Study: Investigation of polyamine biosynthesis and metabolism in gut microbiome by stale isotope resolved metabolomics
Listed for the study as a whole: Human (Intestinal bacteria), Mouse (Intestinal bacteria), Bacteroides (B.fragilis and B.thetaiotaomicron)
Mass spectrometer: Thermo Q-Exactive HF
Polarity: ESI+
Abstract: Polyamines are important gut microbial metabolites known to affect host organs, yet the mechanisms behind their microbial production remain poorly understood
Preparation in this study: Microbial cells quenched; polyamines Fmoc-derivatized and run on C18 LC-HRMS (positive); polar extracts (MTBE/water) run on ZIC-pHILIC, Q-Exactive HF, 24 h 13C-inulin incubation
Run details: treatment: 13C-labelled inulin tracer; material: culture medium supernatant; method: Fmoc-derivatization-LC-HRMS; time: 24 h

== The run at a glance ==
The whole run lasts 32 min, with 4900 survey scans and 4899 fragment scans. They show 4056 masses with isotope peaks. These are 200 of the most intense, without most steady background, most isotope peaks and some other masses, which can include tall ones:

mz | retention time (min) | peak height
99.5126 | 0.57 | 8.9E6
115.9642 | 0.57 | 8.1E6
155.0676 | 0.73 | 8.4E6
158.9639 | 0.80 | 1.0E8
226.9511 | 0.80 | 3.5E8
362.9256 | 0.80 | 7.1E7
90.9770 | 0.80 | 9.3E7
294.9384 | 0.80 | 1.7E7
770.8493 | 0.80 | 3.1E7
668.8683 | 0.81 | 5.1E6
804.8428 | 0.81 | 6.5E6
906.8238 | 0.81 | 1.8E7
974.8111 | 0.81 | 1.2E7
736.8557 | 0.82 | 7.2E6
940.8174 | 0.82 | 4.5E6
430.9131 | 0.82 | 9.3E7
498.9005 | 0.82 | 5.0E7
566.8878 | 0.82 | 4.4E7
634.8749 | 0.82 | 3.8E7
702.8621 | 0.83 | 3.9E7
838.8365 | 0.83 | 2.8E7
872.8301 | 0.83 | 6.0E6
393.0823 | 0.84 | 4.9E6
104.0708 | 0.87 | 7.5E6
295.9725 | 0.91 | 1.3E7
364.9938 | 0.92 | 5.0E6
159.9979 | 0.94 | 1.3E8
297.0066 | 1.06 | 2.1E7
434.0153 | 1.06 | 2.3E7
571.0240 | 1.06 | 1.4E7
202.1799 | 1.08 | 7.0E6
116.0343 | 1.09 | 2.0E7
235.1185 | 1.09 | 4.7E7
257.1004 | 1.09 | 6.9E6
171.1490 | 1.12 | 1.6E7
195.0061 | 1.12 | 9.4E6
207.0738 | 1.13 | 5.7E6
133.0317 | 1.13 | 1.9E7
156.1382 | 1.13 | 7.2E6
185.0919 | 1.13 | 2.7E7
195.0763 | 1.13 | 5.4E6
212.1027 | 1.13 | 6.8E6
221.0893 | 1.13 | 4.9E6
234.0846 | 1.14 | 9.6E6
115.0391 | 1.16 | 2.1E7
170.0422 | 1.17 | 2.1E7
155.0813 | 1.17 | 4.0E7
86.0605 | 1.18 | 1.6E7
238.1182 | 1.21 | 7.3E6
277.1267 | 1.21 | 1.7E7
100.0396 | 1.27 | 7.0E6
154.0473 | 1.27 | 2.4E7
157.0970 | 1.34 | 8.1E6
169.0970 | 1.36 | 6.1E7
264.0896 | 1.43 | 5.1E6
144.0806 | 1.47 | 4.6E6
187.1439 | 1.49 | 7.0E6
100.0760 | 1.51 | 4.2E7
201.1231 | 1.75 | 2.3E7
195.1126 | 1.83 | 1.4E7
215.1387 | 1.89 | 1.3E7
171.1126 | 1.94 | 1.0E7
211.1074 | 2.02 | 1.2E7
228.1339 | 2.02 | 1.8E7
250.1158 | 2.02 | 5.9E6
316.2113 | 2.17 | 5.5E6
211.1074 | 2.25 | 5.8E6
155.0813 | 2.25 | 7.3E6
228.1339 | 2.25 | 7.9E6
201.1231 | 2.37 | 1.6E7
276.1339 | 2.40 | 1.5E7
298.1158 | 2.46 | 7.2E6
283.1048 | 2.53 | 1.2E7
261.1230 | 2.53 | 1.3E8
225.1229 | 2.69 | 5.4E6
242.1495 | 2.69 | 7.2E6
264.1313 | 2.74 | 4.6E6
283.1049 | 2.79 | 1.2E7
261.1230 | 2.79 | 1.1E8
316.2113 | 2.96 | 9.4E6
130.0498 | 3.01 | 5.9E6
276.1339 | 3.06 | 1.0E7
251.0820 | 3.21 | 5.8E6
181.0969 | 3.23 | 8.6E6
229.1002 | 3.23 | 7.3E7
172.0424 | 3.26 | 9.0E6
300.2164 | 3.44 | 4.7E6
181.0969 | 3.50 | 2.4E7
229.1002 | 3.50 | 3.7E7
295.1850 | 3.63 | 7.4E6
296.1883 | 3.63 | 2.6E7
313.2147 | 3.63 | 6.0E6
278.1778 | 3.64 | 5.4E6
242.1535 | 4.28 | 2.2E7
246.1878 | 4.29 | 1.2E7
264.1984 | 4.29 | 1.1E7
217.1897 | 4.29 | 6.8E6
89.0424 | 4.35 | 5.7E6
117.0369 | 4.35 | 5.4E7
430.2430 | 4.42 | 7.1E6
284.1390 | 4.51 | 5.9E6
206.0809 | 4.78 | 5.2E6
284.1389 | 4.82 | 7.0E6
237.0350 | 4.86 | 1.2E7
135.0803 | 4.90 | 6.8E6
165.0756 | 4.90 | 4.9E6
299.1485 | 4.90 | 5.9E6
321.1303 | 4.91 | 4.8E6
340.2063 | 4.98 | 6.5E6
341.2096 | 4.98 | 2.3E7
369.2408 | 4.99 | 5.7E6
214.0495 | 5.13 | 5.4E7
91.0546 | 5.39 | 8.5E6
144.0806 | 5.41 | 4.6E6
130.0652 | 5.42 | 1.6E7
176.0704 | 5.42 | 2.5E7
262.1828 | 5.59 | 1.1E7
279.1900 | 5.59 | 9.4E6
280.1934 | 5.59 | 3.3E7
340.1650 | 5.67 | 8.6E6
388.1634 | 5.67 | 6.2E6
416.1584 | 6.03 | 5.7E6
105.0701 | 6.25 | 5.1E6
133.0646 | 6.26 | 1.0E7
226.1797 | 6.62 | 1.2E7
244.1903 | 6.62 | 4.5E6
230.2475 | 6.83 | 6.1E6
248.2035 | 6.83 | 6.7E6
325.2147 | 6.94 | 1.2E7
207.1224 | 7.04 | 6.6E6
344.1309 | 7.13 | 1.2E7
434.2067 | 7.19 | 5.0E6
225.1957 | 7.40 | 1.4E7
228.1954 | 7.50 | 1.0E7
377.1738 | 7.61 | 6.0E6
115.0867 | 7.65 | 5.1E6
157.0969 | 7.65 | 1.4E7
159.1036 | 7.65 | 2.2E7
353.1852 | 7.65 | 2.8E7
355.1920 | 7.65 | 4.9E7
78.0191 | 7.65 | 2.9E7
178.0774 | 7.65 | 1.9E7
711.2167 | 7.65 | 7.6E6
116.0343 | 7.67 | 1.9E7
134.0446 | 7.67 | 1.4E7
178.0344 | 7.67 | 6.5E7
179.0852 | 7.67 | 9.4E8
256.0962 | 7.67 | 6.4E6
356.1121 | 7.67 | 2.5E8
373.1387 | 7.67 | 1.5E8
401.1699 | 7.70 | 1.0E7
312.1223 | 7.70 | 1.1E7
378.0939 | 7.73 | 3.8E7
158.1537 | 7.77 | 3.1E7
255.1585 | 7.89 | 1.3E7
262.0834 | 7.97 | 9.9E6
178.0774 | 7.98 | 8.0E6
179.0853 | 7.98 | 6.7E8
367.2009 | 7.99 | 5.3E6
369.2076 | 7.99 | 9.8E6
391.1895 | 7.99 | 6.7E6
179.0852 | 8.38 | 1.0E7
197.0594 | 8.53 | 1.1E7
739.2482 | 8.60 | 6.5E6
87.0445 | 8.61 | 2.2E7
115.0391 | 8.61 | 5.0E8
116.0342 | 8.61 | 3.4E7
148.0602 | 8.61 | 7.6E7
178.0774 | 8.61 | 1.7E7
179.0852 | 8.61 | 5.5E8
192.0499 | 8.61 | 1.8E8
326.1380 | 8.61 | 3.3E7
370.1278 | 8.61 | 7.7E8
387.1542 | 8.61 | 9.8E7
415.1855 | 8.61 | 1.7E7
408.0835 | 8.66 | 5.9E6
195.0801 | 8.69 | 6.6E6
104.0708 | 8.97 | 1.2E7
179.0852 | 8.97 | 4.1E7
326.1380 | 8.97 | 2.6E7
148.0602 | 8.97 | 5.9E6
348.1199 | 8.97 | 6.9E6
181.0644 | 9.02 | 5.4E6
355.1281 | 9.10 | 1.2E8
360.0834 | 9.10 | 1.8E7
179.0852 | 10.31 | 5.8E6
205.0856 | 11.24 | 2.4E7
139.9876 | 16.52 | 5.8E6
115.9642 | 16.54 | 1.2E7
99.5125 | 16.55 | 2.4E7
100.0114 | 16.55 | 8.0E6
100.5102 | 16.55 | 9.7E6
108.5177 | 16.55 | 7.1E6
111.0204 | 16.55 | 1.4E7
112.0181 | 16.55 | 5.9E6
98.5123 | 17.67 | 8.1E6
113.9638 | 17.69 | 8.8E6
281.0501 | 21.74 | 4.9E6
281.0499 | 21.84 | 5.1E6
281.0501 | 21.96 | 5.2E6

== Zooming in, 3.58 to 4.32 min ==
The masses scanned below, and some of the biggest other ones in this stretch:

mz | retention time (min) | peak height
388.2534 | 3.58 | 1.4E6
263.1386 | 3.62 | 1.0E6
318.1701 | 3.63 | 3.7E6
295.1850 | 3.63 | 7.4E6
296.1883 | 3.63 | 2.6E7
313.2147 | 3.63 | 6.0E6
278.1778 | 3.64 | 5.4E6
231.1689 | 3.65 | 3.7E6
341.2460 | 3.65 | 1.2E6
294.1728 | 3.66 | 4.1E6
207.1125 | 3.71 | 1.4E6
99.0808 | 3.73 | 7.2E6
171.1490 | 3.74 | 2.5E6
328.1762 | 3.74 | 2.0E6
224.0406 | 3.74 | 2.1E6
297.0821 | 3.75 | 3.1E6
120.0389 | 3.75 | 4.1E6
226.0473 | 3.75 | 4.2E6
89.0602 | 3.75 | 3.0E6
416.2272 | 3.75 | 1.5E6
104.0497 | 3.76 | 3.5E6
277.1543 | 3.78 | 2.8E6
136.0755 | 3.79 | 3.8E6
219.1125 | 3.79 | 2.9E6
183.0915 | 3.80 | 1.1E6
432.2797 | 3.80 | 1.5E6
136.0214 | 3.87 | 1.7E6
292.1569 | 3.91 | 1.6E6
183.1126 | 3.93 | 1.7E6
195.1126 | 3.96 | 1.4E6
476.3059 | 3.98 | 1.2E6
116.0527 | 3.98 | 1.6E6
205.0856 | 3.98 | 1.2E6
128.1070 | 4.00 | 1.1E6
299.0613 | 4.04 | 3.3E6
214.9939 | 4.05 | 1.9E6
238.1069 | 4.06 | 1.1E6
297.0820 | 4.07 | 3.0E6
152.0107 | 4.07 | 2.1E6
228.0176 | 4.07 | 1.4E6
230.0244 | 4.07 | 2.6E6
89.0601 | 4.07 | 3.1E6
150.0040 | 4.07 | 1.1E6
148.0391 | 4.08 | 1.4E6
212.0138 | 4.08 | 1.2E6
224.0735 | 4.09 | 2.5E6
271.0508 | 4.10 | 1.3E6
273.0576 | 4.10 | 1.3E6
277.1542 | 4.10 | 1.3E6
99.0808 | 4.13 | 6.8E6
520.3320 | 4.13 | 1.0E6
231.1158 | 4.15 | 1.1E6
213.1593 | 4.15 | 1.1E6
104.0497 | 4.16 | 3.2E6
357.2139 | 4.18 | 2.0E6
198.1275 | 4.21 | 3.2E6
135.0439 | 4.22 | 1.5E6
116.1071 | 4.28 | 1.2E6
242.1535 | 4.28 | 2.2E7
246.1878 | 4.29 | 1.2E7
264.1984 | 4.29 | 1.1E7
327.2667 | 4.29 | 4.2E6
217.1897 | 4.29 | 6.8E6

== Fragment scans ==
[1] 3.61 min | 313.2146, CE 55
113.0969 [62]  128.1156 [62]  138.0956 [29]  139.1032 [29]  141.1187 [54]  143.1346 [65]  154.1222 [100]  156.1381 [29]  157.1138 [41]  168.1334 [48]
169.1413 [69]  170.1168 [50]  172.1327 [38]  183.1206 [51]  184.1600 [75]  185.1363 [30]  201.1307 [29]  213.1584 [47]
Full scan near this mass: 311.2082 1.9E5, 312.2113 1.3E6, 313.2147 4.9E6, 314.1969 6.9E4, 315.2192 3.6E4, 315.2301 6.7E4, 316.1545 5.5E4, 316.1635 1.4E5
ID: Formula: undetermined. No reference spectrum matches.

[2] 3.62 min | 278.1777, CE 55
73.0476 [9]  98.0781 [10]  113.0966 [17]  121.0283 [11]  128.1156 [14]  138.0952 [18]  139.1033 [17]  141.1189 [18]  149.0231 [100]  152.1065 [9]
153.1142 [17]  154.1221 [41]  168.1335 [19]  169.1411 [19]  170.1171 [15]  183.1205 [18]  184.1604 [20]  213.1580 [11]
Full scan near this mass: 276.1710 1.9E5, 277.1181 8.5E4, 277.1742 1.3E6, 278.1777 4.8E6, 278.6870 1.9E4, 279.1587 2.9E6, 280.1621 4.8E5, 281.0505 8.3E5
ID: By mass alone: 113.0966 C7H13O+. Formula: undetermined. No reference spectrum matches.

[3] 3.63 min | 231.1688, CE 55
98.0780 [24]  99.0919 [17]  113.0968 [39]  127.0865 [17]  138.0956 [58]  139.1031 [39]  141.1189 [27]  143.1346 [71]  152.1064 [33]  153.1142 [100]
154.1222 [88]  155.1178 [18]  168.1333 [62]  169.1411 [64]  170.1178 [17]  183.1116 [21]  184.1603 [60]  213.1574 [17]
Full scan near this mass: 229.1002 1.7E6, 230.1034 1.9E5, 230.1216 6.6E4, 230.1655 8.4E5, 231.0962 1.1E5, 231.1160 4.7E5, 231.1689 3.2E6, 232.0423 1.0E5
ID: By mass alone: 170.1178 C9H16NO2+, 155.1178 C8H15N2O+, 127.0865 C6H11N2O+, 99.0919 C5H11N2+. Formula: undetermined. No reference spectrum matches.

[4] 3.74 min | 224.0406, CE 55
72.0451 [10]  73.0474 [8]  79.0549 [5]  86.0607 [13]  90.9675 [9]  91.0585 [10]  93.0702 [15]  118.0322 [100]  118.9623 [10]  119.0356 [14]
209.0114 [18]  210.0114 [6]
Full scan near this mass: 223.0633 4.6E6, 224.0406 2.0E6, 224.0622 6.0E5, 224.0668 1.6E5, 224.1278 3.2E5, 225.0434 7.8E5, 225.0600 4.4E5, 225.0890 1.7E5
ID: Formula: undetermined. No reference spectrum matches.

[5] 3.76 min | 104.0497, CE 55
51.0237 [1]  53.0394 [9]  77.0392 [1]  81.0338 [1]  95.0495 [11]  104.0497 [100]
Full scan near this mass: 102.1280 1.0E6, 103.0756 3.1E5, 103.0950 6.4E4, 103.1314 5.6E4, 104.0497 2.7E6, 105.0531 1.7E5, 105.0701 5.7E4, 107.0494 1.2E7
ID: Composition C7H6N+; not identified further.

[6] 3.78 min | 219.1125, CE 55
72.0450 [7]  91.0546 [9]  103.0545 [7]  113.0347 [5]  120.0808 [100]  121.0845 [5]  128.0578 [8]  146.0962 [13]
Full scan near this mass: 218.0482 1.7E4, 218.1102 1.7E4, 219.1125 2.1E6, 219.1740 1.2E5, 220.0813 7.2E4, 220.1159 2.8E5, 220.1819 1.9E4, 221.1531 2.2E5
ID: C12H15N2O2+; most likely C12H14N2O2 as [M+H]+. No structure assigned. Estimated probability 0.99. Class: Carboxylic acids and derivatives.
Peaks:
  72.0450: C3H6NO+
  91.0546: C7H7+
  103.0545: C8H7+
  113.0347: C4H5N2O2+
  120.0808: C8H10N+ loss of C4H5NO2
  146.0962: C10H12N+ loss of C2H3NO2
Candidates for C12H14N2O2 [M+H]+, with the chance of each:
  Cyclo(L-Phe-Ala), CC1NC(=O)C(Cc2ccccc2)NC1=O, p=0.45
  none of these, p=0.55

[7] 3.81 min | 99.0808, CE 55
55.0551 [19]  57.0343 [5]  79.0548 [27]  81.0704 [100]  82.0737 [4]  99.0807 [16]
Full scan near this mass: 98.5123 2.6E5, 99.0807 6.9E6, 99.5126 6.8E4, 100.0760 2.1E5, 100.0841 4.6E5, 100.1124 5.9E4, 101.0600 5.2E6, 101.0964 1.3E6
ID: C6H11O+; most likely C6H10O as [M+H]+. No structure assigned. Estimated probability 0.79.
Peaks:
  55.0551: C4H7+ loss of C2H4O
  57.0343: C3H5O+ loss of C3H6
  81.0704: C6H9+ loss of H2O
  99.0807: C6H11O+ (precursor)
Candidates for C6H10O [M+H]+, with the chance of each:
  Cyclohexanone, O=C1CCCCC1, p=0.25
  3-methylcyclopentanone, CC1CCC(=O)C1, p=0.08
  4-hexen-3-one, CC=CC(=O)CC, p=0.07
  none of these, p=0.60

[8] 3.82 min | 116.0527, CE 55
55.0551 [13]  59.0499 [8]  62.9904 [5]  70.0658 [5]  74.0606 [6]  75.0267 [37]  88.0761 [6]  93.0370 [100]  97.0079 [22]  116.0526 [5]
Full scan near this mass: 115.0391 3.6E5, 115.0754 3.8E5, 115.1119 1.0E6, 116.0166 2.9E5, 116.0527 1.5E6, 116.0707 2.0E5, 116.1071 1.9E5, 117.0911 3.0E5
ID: Tentative composition C5H10NS+. Much of the strong signal is not assigned to this ion.

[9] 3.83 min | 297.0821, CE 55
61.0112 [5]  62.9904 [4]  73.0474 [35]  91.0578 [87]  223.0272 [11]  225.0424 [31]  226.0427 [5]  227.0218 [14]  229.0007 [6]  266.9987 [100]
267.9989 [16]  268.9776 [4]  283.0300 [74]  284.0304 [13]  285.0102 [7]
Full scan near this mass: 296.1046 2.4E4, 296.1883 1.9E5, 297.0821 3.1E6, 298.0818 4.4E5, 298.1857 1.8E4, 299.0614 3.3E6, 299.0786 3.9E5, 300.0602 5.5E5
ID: Likely siloxane background ion. Estimated probability 0.95.

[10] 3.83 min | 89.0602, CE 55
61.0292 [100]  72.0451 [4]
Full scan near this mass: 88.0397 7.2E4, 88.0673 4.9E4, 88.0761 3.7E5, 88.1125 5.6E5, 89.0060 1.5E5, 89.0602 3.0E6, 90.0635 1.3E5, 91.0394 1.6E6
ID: C4H9O2+; most likely C4H8O2 as [M+H]+. No structure assigned. Estimated probability 0.76.
Peaks:
  61.0292: C2H5O2+ loss of C2H4
Candidates for C4H8O2 [M+H]+, with the chance of each:
  Ethyl acetate, CCOC(C)=O, p=0.41
  2-methoxy-3-methyloxirane, COC1OC1C, p=0.05
  2-methyloxetan-2-ol, CC1(O)CCO1, p=0.04
  none of these, p=0.50

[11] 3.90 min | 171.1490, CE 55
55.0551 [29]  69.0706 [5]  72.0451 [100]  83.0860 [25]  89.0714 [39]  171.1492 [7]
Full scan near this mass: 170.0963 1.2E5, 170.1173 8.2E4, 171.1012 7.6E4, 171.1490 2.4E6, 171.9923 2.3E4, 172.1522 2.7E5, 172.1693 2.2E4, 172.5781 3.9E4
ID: C9H19N2O+; most likely C9H18N2O as [M+H]+. No structure assigned. Estimated probability 0.88.
Peaks:
  55.0551: C4H7+
  69.0706: C5H9+
  72.0451: C3H6NO+ loss of C6H13N
  83.0860: C6H11+ loss of C3H8N2O
  89.0714: C3H9N2O+ loss of C6H10
  171.1492: C9H19N2O+ (precursor)
Candidates for C9H18N2O [M+H]+, with the chance of each:
  3-Cyclohexyl-1,1-dimethylurea, CN(C)C(=O)NC1CCCCC1, p=0.27
  none of these, p=0.73

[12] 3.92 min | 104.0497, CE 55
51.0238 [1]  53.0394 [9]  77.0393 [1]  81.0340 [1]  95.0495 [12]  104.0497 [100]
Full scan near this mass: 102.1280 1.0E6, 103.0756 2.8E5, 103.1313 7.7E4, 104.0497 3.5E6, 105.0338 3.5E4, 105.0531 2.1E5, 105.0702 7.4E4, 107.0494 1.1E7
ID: Formula: undetermined. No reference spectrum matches.

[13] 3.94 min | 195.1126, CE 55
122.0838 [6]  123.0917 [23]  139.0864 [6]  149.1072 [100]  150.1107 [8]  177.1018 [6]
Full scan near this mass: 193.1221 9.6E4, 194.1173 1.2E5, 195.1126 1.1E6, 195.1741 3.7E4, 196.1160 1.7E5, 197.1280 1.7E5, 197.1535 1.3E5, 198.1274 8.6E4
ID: C10H15N2O2+; most likely C10H14N2O2 as [M+H]+. No structure assigned. Estimated probability 0.96. Class: Diazines.
Peaks:
  123.0917: C7H11N2+ loss of C3H4O2
  139.0864: C7H11N2O+ loss of C3H4O
  149.1072: C9H13N2+ loss of CH2O2
  177.1018: C10H13N2O+ loss of H2O
Candidates for C10H14N2O2 [M+H]+, with the chance of each:
  4-(5,6-dimethylpyrazin-2-yl)butanoic acid, Cc1ncc(CCCC(=O)O)nc1C, p=0.10
  Cc1cnc(C)c(CCCC(=O)O)n1 (in silico), p=0.07
  Cc1cnc(CCCC(=O)O)c(C)n1 (in silico), p=0.04
  none of these, p=0.79

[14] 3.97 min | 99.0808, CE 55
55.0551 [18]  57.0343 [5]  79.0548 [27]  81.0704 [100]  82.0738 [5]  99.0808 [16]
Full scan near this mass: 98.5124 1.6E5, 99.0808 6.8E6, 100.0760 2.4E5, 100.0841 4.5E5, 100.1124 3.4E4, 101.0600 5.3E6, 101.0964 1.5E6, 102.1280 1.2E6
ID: C6H11O+; most likely C6H10O as [M+H]+. No structure assigned. Estimated probability 0.79.
Peaks:
  55.0551: C4H7+ loss of C2H4O
  57.0343: C3H5O+ loss of C3H6
  81.0704: C6H9+ loss of H2O
  99.0808: C6H11O+ (precursor)
Candidates for C6H10O [M+H]+, with the chance of each:
  Cyclohexanone, O=C1CCCCC1, p=0.25
  3-methylcyclopentanone, CC1CCC(=O)C1, p=0.08
  4-hexen-3-one, CC=CC(=O)CC, p=0.07
  none of these, p=0.60

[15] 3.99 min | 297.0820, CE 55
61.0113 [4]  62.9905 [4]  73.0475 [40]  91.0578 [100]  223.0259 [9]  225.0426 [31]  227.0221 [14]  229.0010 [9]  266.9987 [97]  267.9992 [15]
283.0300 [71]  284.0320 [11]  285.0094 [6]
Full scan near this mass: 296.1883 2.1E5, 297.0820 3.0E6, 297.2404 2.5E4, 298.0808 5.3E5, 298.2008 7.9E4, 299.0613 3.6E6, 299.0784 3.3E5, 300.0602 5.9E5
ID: Likely siloxane background ion. Estimated probability 0.95.

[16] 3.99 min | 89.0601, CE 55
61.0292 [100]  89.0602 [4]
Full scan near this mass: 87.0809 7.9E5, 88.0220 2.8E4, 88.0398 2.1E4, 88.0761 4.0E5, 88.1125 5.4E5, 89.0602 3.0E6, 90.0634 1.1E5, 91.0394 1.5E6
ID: C4H9O2+; most likely C4H8O2 as [M+H]+. No structure assigned. Estimated probability 0.76.
Peaks:
  61.0292: C2H5O2+ loss of C2H4
  89.0602: C4H9O2+ (precursor)
Candidates for C4H8O2 [M+H]+, with the chance of each:
  Ethyl acetate, CCOC(C)=O, p=0.41
  2-methoxy-3-methyloxirane, COC1OC1C, p=0.05
  2-methyloxetan-2-ol, CC1(O)CCO1, p=0.04
  none of these, p=0.50

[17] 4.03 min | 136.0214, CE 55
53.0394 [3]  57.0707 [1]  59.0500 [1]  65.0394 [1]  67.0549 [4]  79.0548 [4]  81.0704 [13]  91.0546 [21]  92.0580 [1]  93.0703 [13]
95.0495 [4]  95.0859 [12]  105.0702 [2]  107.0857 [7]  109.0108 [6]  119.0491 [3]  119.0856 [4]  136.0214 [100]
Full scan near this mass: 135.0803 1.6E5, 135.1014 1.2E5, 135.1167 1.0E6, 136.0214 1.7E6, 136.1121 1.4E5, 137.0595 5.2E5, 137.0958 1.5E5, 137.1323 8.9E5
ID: Tentative composition C7H6NS+.

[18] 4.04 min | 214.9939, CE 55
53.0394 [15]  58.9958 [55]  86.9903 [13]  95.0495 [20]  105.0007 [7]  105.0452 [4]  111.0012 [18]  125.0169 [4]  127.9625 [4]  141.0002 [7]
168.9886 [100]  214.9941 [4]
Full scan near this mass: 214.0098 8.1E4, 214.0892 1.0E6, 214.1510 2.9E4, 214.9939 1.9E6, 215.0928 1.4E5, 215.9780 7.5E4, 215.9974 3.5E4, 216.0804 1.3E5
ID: C7H7N2O2S2+; most likely C7H6N2O2S2 as [M+H]+. No structure assigned. Estimated probability 0.99.
Peaks:
  53.0394: C4H5+
  58.9958: C2H3S+
  86.9903: C3H3OS+
  95.0495: C6H7O+
  105.0007: C3H5O2S+
  105.0452: C6H5N2+
  111.0012: C4H3N2S+
  125.0169: C5H5N2S+ loss of C2H2O2S
  127.9625: C4H2NS2+ loss of C3H5NO2
  141.0002: C6H5O2S+ loss of CH2N2S
  168.9886: C6H5N2S2+ loss of CH2O2
  214.9941: C7H7N2O2S2+ (precursor)
Candidates for C7H6N2O2S2 [M+H]+, with the chance of each:
  O=C(O)C1CSC(c2nccs2)=N1, p=0.28
  O=C(O)C1CSC(c2cscn2)=N1, p=0.19
  none of these, p=0.53

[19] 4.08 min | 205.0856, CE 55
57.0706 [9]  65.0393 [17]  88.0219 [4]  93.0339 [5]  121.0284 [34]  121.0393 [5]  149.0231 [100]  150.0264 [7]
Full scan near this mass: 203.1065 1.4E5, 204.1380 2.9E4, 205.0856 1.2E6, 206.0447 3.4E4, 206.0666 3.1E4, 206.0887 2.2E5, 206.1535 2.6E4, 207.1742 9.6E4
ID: Likely Monobutyl phthalate, CCCCOC(=O)c1ccccc1C(=O)O or a close isomer (C12H14O4, [M+H-H2O]+). Estimated probability 0.87.
Peaks:
  57.0706: C4H9+
  65.0393: C5H5+
  93.0339: C6H5O+
  121.0284: C7H5O2+ loss of C5H8O
  149.0231: C8H5O3+ loss of C4H8
Candidates for C12H14O4 [M+H-H2O]+, with the chance of each:
  Monobutyl phthalate, CCCCOC(=O)c1ccccc1C(=O)O, p=0.35
  none of these, p=0.65

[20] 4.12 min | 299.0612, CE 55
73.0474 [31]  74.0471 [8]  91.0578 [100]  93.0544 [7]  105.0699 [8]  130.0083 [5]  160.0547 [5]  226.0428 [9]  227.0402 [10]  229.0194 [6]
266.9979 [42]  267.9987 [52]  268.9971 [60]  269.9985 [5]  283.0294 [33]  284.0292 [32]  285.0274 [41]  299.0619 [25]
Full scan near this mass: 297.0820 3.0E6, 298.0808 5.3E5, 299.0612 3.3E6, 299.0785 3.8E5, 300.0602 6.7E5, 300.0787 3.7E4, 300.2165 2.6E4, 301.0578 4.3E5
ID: By mass alone: 93.0544 C3H9O3+. Formula: undetermined. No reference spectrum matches.

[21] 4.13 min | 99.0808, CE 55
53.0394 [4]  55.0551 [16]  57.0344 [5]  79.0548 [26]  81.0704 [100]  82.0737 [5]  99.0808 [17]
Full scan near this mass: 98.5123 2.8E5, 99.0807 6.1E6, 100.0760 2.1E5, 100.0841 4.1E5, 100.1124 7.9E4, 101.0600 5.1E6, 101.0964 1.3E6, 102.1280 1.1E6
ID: C6H11O+; most likely C6H10O as [M+H]+. No structure assigned. Estimated probability 0.79.
Peaks:
  53.0394: C4H5+ loss of C2H6O
  55.0551: C4H7+ loss of C2H4O
  57.0344: C3H5O+ loss of C3H6
  81.0704: C6H9+ loss of H2O
  99.0808: C6H11O+ (precursor)
Candidates for C6H10O [M+H]+, with the chance of each:
  Cyclohexanone, O=C1CCCCC1, p=0.25
  3-methylcyclopentanone, CC1CCC(=O)C1, p=0.08
  4-hexen-3-one, CC=CC(=O)CC, p=0.07
  none of these, p=0.60

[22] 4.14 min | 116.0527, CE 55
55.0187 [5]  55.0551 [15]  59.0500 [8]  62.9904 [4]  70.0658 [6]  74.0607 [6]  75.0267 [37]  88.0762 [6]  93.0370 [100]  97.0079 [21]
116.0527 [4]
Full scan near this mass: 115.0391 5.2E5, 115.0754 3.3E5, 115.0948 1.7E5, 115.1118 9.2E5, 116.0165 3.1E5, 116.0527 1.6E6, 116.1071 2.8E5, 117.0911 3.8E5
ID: Tentative composition C5H10NS+. Much of the strong signal is not assigned to this ion.

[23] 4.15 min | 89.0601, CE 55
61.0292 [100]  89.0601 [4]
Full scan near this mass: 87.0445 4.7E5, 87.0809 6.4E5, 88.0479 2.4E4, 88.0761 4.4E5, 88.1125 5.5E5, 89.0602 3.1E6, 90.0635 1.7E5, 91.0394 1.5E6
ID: C4H9O2+; most likely C4H8O2 as [M+H]+. No structure assigned. Estimated probability 0.76.
Peaks:
  61.0292: C2H5O2+ loss of C2H4
  89.0601: C4H9O2+ (precursor)
Candidates for C4H8O2 [M+H]+, with the chance of each:
  Ethyl acetate, CCOC(C)=O, p=0.41
  2-methoxy-3-methyloxirane, COC1OC1C, p=0.05
  2-methyloxetan-2-ol, CC1(O)CCO1, p=0.04
  none of these, p=0.50

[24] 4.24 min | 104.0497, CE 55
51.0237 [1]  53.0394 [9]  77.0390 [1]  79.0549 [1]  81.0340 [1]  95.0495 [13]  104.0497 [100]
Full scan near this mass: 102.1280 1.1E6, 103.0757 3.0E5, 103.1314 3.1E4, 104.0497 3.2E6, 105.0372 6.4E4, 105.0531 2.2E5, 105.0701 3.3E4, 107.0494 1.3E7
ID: By mass alone: 77.0390 C6H5+. Formula: undetermined. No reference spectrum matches.

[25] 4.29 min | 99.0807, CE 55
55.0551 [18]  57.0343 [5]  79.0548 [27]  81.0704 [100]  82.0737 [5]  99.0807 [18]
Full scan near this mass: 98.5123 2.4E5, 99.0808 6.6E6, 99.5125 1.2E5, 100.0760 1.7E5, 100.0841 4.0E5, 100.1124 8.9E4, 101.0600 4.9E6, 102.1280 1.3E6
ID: C6H11O+; most likely C6H10O as [M+H]+. No structure assigned. Estimated probability 0.79.
Peaks:
  55.0551: C4H7+ loss of C2H4O
  57.0343: C3H5O+ loss of C3H6
  81.0704: C6H9+ loss of H2O
  99.0807: C6H11O+ (precursor)
Candidates for C6H10O [M+H]+, with the chance of each:
  Cyclohexanone, O=C1CCCCC1, p=0.25
  3-methylcyclopentanone, CC1CCC(=O)C1, p=0.08
  4-hexen-3-one, CC=CC(=O)CC, p=0.07
  none of these, p=0.60

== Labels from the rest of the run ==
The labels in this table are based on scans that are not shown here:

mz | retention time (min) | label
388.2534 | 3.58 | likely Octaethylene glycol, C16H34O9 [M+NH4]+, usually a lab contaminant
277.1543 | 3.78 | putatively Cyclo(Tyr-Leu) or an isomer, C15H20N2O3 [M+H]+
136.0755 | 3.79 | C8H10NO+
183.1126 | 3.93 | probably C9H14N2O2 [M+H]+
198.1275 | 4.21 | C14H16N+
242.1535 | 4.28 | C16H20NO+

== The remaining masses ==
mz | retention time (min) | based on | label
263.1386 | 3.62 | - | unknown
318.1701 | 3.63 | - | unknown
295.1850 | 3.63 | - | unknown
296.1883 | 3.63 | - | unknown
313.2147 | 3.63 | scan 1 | unknown
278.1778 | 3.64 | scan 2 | unknown
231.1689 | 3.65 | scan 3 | unknown
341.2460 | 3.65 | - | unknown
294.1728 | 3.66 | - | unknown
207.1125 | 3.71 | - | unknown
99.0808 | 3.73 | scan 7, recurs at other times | probably C6H10O [M+H]+ (perhaps background, or a peak's tail)
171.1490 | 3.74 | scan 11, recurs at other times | probably C9H18N2O [M+H]+ (perhaps background, or a peak's tail)
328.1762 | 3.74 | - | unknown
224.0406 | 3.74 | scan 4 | unknown
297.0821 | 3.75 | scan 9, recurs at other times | probably a siloxane background ion (perhaps background, or a peak's tail)
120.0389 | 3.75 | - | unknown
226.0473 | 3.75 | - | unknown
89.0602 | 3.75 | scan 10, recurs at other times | probably C4H8O2 [M+H]+ (perhaps background, or a peak's tail)
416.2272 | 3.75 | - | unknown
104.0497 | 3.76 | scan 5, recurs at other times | probably C7H6N+ (perhaps background, or a peak's tail)
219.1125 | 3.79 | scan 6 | probably C12H14N2O2 [M+H]+
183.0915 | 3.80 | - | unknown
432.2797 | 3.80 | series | probably a PEG-type polymer or detergent, in a series 44.026 Da apart in neutral mass
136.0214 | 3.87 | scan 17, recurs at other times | tentatively C7H6NS+ (perhaps background, or a peak's tail)
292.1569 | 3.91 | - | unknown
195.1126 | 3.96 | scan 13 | probably C10H14N2O2 [M+H]+
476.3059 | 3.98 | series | probably a PEG-type polymer or detergent, in a series 44.026 Da apart in neutral mass
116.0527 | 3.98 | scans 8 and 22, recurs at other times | tentatively C5H10NS+ (the spectrum may be mixed) (perhaps background, or a peak's tail)
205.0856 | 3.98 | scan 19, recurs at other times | likely Monobutyl phthalate or an isomer, C12H14O4 [M+H-H2O]+, usually a lab contaminant (perhaps background, or a peak's tail)
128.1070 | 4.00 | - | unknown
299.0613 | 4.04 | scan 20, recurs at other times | unknown (perhaps background, or a peak's tail)
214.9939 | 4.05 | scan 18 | probably C7H6N2O2S2 [M+H]+
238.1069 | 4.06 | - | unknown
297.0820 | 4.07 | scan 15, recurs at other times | probably a siloxane background ion (perhaps background, or a peak's tail)
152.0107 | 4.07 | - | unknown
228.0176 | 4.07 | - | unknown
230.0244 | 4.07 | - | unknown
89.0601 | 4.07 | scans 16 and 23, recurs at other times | probably C4H8O2 [M+H]+ (perhaps background, or a peak's tail)
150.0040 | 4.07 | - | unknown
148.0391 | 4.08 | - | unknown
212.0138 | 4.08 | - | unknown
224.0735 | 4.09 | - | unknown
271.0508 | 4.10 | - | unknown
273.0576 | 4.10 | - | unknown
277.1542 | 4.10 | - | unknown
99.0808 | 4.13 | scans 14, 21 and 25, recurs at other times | probably C6H10O [M+H]+ (perhaps background, or a peak's tail)
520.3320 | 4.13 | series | probably a PEG-type polymer or detergent, in a series 44.026 Da apart in neutral mass
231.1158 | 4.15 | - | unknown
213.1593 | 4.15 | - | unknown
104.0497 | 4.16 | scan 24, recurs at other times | unknown (perhaps background, or a peak's tail)
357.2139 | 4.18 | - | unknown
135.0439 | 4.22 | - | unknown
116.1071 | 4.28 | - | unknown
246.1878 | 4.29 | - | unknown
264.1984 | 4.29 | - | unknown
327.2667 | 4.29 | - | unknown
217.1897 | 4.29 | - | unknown